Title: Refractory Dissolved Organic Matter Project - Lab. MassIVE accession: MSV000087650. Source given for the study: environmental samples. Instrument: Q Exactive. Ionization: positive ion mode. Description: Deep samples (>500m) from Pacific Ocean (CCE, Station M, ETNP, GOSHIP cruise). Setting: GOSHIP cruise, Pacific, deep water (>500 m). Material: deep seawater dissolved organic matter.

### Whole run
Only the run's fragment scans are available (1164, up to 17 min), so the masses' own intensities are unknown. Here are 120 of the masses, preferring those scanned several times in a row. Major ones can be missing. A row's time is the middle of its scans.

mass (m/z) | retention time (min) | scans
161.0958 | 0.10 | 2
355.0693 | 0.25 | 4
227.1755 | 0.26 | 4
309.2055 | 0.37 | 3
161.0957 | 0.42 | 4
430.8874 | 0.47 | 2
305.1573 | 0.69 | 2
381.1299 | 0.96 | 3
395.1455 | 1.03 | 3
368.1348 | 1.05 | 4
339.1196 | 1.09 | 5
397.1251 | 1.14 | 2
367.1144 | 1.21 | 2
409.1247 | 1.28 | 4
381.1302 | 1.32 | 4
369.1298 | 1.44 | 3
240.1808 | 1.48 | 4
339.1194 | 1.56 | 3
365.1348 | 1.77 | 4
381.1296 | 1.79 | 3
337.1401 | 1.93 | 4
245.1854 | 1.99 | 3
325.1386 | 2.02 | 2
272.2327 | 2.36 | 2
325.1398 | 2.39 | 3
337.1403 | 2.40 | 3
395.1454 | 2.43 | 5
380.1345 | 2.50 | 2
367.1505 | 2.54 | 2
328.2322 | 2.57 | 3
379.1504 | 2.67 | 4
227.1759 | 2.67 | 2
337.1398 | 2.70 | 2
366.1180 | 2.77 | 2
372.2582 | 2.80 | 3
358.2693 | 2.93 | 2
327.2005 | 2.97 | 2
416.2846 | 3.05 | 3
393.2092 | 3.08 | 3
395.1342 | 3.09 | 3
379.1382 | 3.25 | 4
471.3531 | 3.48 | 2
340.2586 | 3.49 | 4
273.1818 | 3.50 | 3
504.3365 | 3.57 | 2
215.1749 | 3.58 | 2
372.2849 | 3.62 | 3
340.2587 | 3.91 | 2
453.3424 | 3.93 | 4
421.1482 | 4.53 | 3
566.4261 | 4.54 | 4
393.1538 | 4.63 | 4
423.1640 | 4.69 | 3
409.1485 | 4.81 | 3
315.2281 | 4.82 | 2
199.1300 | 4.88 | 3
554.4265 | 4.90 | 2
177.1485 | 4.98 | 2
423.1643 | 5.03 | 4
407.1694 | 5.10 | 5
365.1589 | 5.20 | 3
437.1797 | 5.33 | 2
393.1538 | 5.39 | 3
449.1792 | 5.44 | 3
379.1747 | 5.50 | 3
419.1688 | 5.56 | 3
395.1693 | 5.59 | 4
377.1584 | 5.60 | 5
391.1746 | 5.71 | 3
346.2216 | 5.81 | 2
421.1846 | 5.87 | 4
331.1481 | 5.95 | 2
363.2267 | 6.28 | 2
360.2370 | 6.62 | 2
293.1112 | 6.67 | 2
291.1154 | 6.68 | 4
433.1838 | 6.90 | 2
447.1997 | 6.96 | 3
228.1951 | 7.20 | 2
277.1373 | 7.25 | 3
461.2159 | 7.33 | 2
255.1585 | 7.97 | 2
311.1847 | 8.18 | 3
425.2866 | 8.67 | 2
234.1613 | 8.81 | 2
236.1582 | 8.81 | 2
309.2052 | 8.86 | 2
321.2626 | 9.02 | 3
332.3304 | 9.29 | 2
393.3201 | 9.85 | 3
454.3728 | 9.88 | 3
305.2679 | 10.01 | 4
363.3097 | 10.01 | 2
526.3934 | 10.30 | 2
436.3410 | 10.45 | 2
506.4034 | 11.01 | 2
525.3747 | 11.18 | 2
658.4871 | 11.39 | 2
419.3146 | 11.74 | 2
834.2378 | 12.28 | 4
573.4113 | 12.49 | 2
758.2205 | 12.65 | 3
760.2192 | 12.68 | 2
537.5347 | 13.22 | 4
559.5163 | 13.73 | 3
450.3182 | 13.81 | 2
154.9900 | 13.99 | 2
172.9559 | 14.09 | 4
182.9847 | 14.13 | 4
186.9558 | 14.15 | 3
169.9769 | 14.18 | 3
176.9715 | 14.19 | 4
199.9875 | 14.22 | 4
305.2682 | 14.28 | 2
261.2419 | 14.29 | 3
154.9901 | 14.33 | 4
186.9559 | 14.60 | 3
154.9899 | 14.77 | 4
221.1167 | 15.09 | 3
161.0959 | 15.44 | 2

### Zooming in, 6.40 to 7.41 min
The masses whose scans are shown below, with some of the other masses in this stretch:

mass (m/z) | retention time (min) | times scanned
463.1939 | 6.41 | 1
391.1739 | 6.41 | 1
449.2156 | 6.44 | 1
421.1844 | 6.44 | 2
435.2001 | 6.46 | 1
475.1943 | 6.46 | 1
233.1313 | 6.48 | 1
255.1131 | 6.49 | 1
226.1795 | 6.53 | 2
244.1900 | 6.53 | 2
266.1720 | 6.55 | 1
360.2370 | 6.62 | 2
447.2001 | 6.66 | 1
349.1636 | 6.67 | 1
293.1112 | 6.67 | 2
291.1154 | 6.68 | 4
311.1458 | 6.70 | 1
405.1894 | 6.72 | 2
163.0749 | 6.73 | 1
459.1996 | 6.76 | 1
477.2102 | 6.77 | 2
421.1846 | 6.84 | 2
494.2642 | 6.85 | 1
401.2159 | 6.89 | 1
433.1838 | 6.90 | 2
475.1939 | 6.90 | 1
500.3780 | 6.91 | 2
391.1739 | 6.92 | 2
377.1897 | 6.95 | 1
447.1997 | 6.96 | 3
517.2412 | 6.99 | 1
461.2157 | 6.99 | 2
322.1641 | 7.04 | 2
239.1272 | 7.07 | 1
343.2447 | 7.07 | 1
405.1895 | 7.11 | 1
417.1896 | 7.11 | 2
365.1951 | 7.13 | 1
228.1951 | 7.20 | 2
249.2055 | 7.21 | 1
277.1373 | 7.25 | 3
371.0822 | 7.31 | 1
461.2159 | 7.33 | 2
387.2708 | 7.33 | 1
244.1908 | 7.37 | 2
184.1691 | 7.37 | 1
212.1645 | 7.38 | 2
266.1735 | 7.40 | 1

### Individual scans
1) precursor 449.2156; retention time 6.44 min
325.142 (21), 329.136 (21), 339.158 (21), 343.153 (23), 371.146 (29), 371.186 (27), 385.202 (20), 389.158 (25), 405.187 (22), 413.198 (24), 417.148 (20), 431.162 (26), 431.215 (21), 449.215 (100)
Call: Composition C24H33O8+; not identified further.

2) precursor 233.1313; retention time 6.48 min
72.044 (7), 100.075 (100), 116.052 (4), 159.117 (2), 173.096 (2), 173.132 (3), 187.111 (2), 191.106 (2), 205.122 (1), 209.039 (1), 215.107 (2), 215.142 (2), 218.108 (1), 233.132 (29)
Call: Low-mass fragments fit 100.075 C5H10NO+, 72.044 C3H6NO+. Formula candidates: C10H21N2O2S+, score 0.24.

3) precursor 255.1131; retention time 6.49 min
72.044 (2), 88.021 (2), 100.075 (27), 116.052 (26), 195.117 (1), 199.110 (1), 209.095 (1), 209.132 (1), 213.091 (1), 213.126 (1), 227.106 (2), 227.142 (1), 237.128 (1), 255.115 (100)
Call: Low-mass fragments fit 100.075 C5H10NO+, 72.044 C3H6NO+.

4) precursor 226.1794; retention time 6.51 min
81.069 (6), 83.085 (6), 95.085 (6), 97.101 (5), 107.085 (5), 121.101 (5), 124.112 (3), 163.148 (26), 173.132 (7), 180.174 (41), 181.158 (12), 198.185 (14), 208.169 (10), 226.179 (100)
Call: Composition C13H24NO2+; not identified further. (p = 1.00).
Fragment ions: 81.069 = C6H9+; 83.085 = C6H11+; 95.085 = C7H11+; 97.101 = C7H13+; 107.085 = C8H11+; 121.101 = C9H13+; 124.112 = C8H14N+; 163.148 = C12H19+; 173.132 = C13H17+; 180.174 = C12H22N+; 181.158 = C12H21O+; 198.185 = C12H24NO+; 208.169 = C13H22NO+; 226.179 = precursor

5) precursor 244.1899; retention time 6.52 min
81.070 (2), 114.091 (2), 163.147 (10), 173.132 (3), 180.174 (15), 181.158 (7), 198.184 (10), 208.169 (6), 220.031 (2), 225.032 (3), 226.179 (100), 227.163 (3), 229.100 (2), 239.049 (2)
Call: Ion C13H26NO3+, likely [M+H]+ of C13H25NO3; structure open. (p = 0.96). Likely class: Fatty Acyls.
Fragment ions: 163.147 = C12H19+; 180.174 = C12H22N+; 181.158 = C12H21O+; 198.184 = C12H24NO+; 208.169 = C13H22NO+; 226.179 = C13H24NO2+
Structure candidates for C13H25NO3 [M+H]+, most likely first: 13-amino-13-oxotridecanoic acid, NC(=O)CCCCCCCCCCCC(=O)O (in silico): 0.21; not listed: 0.79

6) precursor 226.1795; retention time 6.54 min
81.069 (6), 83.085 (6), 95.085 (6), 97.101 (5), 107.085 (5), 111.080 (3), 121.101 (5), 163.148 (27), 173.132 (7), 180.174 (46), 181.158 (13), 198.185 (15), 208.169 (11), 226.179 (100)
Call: Comes out with scan 5, and together they fit one molecule, C13H25NO3, as [M+H]+ there and [M+H-H2O]+ here. So this ion is probably C13H24NO2+.
Fragment ions: 81.069 = C6H9+; 83.085 = C6H11+; 95.085 = C7H11+; 97.101 = C7H13+; 107.085 = C8H11+; 111.080 = C7H11O+; 121.101 = C9H13+; 163.148 = C12H19+; 173.132 = C13H17+; 180.174 = C12H22N+; 181.158 = C12H21O+; 198.185 = C12H24NO+; 208.169 = C13H22NO+; 226.179 = precursor

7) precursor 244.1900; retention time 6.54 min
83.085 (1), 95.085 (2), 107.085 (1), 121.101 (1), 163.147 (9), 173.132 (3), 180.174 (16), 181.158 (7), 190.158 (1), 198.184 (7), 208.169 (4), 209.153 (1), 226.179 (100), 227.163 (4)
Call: Ion C13H26NO3+, likely [M+H]+ of C13H25NO3; structure open. (p = 0.97). Likely class: Fatty Acyls.
Fragment ions: 163.147 = C12H19+; 180.174 = C12H22N+; 181.158 = C12H21O+; 198.184 = C12H24NO+; 208.169 = C13H22NO+; 226.179 = C13H24NO2+
Structure candidates for C13H25NO3 [M+H]+, most likely first: 13-amino-13-oxotridecanoic acid, NC(=O)CCCCCCCCCCCC(=O)O (in silico): 0.21; not listed: 0.79

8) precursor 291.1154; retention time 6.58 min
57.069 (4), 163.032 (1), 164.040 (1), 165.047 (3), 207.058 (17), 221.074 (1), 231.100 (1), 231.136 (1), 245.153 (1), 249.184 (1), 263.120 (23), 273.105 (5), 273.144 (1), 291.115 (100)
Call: Ion C15H19N2O2S+, likely [M+H]+ of C15H18N2O2S; structure open. (p = 0.99).
Fragment ions: 57.069 = C4H9+; 163.032 = C8H7N2S+; 165.047 = C8H9N2S+; 207.058 = C10H11N2OS+; 221.074 = C11H13N2OS+; 263.120 = C14H19N2OS+; 273.105 = C15H17N2OS+; 291.115 = precursor

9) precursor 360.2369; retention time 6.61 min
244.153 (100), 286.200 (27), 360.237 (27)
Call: Composition C18H34NO6+; not identified further. (p = 0.99).
Fragment ions: 244.153 = C12H22NO4+; 286.200 = C15H28NO4+; 360.237 = precursor

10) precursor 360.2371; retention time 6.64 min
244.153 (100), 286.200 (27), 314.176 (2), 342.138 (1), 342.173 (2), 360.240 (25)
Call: Composition C18H34NO6+; not identified further. (p = 0.99).
Fragment ions: 244.153 = C12H22NO4+; 286.200 = C15H28NO4+; 360.240 = precursor

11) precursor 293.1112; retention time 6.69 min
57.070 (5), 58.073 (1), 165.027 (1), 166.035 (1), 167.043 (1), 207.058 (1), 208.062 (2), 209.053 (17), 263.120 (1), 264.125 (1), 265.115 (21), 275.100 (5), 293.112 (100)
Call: Neutral losses: H2O to 275.100, CO to 265.115. Low-mass fragments fit 57.070 C4H9+.

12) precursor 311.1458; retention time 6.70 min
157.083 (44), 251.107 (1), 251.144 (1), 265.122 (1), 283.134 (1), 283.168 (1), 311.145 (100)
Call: Tentative composition C14H24NaO6+. (p = 0.86).
Fragment ions: 157.083 = C6H14NaO3+; 311.145 = precursor

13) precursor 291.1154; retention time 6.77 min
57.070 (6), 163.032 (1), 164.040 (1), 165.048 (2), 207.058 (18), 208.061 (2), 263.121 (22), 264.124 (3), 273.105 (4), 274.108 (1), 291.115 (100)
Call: Ion C15H19N2O2S+, likely [M+H]+ of C15H18N2O2S; structure open. (p = 0.99).
Fragment ions: 57.070 = C4H9+; 165.048 = C8H9N2S+; 207.058 = C10H11N2OS+; 263.121 = C14H19N2OS+; 273.105 = C15H17N2OS+; 291.115 = precursor

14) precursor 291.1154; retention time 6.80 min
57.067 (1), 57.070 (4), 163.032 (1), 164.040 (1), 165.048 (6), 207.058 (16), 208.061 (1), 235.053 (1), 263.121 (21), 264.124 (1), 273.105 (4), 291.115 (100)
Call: Ion C15H19N2O2S+, likely [M+H]+ of C15H18N2O2S; structure open. (p = 0.99).
Fragment ions: 57.070 = C4H9+; 165.048 = C8H9N2S+; 207.058 = C10H11N2OS+; 263.121 = C14H19N2OS+; 273.105 = C15H17N2OS+; 291.115 = precursor

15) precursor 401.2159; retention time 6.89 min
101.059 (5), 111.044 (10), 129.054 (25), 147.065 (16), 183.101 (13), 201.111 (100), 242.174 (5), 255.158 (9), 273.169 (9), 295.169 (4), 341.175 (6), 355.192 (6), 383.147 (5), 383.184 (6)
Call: Tentative composition C20H33O8+. (p = 0.82).
Fragment ions: 101.059 = C5H9O2+; 111.044 = C6H7O2+; 129.054 = C6H9O3+; 147.065 = C6H11O4+; 183.101 = C10H15O3+; 201.111 = C10H17O4+; 255.158 = C14H23O4+; 273.169 = C14H25O5+

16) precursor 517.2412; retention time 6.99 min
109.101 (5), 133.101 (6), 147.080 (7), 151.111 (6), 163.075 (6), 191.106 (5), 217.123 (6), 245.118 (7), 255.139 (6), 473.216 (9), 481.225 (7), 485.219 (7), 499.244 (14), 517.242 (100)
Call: Low-mass fragments fit 151.111 C10H15O+, 133.101 C10H13+, 109.101 C8H13+.

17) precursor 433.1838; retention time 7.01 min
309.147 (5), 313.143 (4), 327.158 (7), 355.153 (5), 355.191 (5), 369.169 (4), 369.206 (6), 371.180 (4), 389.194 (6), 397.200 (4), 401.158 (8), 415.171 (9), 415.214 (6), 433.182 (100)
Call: Ion C23H29O8+, likely [M+H]+ of C23H28O8; structure open. This scan alone may not settle the call. (p = 0.72).
Fragment ions: 309.147 = C20H21O3+; 327.158 = C20H23O4+; 355.153 = C21H23O5+; 369.169 = C22H25O5+; 389.194 = C22H29O6+; 401.158 = C22H25O7+; 433.182 = precursor

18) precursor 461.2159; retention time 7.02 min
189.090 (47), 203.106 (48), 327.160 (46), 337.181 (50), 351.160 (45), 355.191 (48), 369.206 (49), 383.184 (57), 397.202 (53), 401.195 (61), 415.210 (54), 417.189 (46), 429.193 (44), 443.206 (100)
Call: Composition C25H33O8+; not identified further. (p = 0.97).
Fragment ions: 189.090 = C12H13O2+; 203.106 = C13H15O2+; 383.184 = C23H27O5+; 401.195 = C23H29O6+; 415.210 = C24H31O6+; 417.189 = C23H29O7+; 443.206 = C25H31O7+

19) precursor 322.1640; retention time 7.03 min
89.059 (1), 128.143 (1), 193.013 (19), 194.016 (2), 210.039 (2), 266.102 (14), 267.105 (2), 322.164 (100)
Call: Tentative composition C17H24NO5+. (p = 0.79).
Fragment ions: 128.143 = C8H18N+; 193.013 = C9H5O5+; 210.039 = C9H8NO5+; 266.102 = C13H16NO5+; 322.164 = precursor

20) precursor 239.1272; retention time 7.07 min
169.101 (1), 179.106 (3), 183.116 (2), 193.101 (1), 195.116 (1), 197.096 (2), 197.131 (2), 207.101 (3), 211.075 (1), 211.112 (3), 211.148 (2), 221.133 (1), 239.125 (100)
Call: Tentative composition C13H19O4+. The call may need more than this one scan.

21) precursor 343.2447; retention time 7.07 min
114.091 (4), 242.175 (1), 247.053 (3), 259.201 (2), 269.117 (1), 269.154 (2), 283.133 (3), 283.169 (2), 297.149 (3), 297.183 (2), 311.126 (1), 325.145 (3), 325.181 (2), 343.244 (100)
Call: Low-mass fragments fit 114.091 C6H12NO+.

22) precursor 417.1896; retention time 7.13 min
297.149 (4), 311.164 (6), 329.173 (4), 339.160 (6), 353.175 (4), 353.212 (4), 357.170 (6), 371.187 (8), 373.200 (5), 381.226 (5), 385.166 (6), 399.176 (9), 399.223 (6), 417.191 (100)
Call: Ion C23H29O7+, likely [M+H]+ of C23H28O7; structure open.

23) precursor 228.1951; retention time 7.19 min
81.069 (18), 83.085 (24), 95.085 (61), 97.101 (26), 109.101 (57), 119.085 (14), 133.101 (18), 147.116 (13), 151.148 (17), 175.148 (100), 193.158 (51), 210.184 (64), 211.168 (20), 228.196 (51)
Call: Composition C13H26NO2+; not identified further. (p = 1.00). Likely class: Fatty Acyls.
Fragment ions: 81.069 = C6H9+; 83.085 = C6H11+; 95.085 = C7H11+; 97.101 = C7H13+; 109.101 = C8H13+; 119.085 = C9H11+; 133.101 = C10H13+; 147.116 = C11H15+; 151.148 = C11H19+; 175.148 = C13H19+; 193.158 = C13H21O+; 210.184 = C13H24NO+; 211.168 = C13H23O2+; 228.196 = precursor

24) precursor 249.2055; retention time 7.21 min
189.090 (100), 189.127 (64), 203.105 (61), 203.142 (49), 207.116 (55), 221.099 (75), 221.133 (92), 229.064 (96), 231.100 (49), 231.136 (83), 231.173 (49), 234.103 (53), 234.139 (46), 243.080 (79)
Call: Tentative composition C13H29O4+. The call may need more than this one scan.

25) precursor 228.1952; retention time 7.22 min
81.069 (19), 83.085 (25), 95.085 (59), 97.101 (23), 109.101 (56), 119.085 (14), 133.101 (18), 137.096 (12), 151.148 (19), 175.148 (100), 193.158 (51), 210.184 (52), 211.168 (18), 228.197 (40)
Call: Composition C13H26NO2+; not identified further. (p = 1.00). Likely class: Fatty Acyls.
Fragment ions: 81.069 = C6H9+; 83.085 = C6H11+; 95.085 = C7H11+; 97.101 = C7H13+; 109.101 = C8H13+; 119.085 = C9H11+; 133.101 = C10H13+; 151.148 = C11H19+; 175.148 = C13H19+; 193.158 = C13H21O+; 210.184 = C13H24NO+; 211.168 = C13H23O2+; 228.197 = precursor

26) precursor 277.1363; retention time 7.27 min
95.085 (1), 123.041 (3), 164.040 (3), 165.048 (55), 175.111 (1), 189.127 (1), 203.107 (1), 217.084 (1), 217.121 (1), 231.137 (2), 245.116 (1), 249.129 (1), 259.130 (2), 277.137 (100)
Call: Tentative composition C15H21N2OS+. (p = 0.60).
Fragment ions: 165.048 = C8H9N2S+; 277.137 = precursor

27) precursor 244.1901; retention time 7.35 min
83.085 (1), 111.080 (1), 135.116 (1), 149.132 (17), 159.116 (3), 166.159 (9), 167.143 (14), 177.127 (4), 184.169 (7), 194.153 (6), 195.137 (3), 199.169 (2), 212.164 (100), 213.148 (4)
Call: Ion C13H26NO3+, likely [M+H]+ of C13H25NO3; structure open. (p = 0.98). Likely class: Fatty Acyls.
Fragment ions: 149.132 = C11H17+; 166.159 = C11H20N+; 167.143 = C11H19O+; 184.169 = C11H22NO+; 194.153 = C12H20NO+; 212.164 = C12H22NO2+

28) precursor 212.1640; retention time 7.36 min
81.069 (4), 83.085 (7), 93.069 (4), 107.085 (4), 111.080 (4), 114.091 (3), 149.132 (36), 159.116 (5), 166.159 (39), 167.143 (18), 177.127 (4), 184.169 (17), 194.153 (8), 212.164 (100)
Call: Composition C12H22NO2+; not identified further. (p = 1.00).
Fragment ions: 81.069 = C6H9+; 83.085 = C6H11+; 93.069 = C7H9+; 107.085 = C8H11+; 111.080 = C7H11O+; 114.091 = C6H12NO+; 149.132 = C11H17+; 159.116 = C12H15+; 166.159 = C11H20N+; 167.143 = C11H19O+; 177.127 = C12H17O+; 184.169 = C11H22NO+; 194.153 = C12H20NO+; 212.164 = precursor

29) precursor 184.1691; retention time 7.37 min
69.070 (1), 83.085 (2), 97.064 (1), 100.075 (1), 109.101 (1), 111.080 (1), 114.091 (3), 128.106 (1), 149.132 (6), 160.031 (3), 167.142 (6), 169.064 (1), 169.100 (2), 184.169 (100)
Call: Composition C11H22NO+; not identified further. (p = 1.00).
Fragment ions: 69.070 = C5H9+; 83.085 = C6H11+; 97.064 = C6H9O+; 100.075 = C5H10NO+; 109.101 = C8H13+; 111.080 = C7H11O+; 114.091 = C6H12NO+; 128.106 = C7H14NO+; 149.132 = C11H17+; 167.142 = C11H19O+; 184.169 = precursor

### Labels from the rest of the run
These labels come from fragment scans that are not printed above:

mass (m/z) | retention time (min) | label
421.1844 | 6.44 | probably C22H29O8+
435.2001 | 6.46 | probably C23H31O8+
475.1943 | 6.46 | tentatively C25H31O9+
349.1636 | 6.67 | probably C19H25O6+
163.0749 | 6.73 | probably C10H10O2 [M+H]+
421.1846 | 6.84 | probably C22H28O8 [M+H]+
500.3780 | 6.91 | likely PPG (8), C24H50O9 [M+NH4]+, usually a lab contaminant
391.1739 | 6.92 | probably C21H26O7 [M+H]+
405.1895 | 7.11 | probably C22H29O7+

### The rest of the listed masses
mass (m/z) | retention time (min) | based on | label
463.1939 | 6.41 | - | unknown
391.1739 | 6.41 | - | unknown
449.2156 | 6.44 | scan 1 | probably C24H33O8+
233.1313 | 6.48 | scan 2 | unknown
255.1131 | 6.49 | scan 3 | unknown
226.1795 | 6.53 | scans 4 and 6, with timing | probably [M+H-H2O]+ of the molecule that gives 244.1900 (C13H25NO3)
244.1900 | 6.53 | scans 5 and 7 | probably C13H25NO3 [M+H]+
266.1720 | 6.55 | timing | probably [M+Na]+ of the molecule that gives 244.1900 (C13H25NO3)
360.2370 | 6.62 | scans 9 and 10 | C18H34NO6+
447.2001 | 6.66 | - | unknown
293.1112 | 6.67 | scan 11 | unknown
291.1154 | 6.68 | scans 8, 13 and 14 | probably C15H18N2O2S [M+H]+
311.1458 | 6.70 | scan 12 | tentatively C14H24NaO6+
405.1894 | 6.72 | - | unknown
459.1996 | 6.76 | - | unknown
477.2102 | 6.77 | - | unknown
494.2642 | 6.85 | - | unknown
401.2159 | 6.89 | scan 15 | tentatively C20H33O8+
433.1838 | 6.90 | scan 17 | probably C23H28O8 [M+H]+
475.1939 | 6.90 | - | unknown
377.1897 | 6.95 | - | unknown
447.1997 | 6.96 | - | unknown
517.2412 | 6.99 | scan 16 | unknown
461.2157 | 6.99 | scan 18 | C25H33O8+
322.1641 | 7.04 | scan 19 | tentatively C17H24NO5+
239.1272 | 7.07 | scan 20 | tentatively C13H19O4+
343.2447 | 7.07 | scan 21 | unknown
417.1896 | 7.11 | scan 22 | probably C23H28O7 [M+H]+
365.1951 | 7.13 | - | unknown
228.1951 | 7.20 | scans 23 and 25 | C13H26NO2+
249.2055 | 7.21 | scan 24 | tentatively C13H29O4+
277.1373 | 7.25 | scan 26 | tentatively C15H21N2OS+
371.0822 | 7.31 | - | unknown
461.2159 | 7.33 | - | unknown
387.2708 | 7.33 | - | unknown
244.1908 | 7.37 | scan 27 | probably C13H25NO3 [M+H]+
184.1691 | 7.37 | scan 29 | C11H22NO+
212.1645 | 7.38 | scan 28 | C12H22NO2+
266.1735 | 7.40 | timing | probably [M+Na]+ of the molecule that gives 244.1908 (C13H25NO3)

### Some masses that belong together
- At 6.53 min, 3 masses probably come from one molecule, C13H25NO3: 244.1900 [M+H]+, 266.1720 [M+Na]+ and 226.1795 [M+H-H2O]+.
- At 7.37 min, 2 masses probably come from one molecule, C13H25NO3: 244.1908 [M+H]+ and 266.1735 [M+Na]+.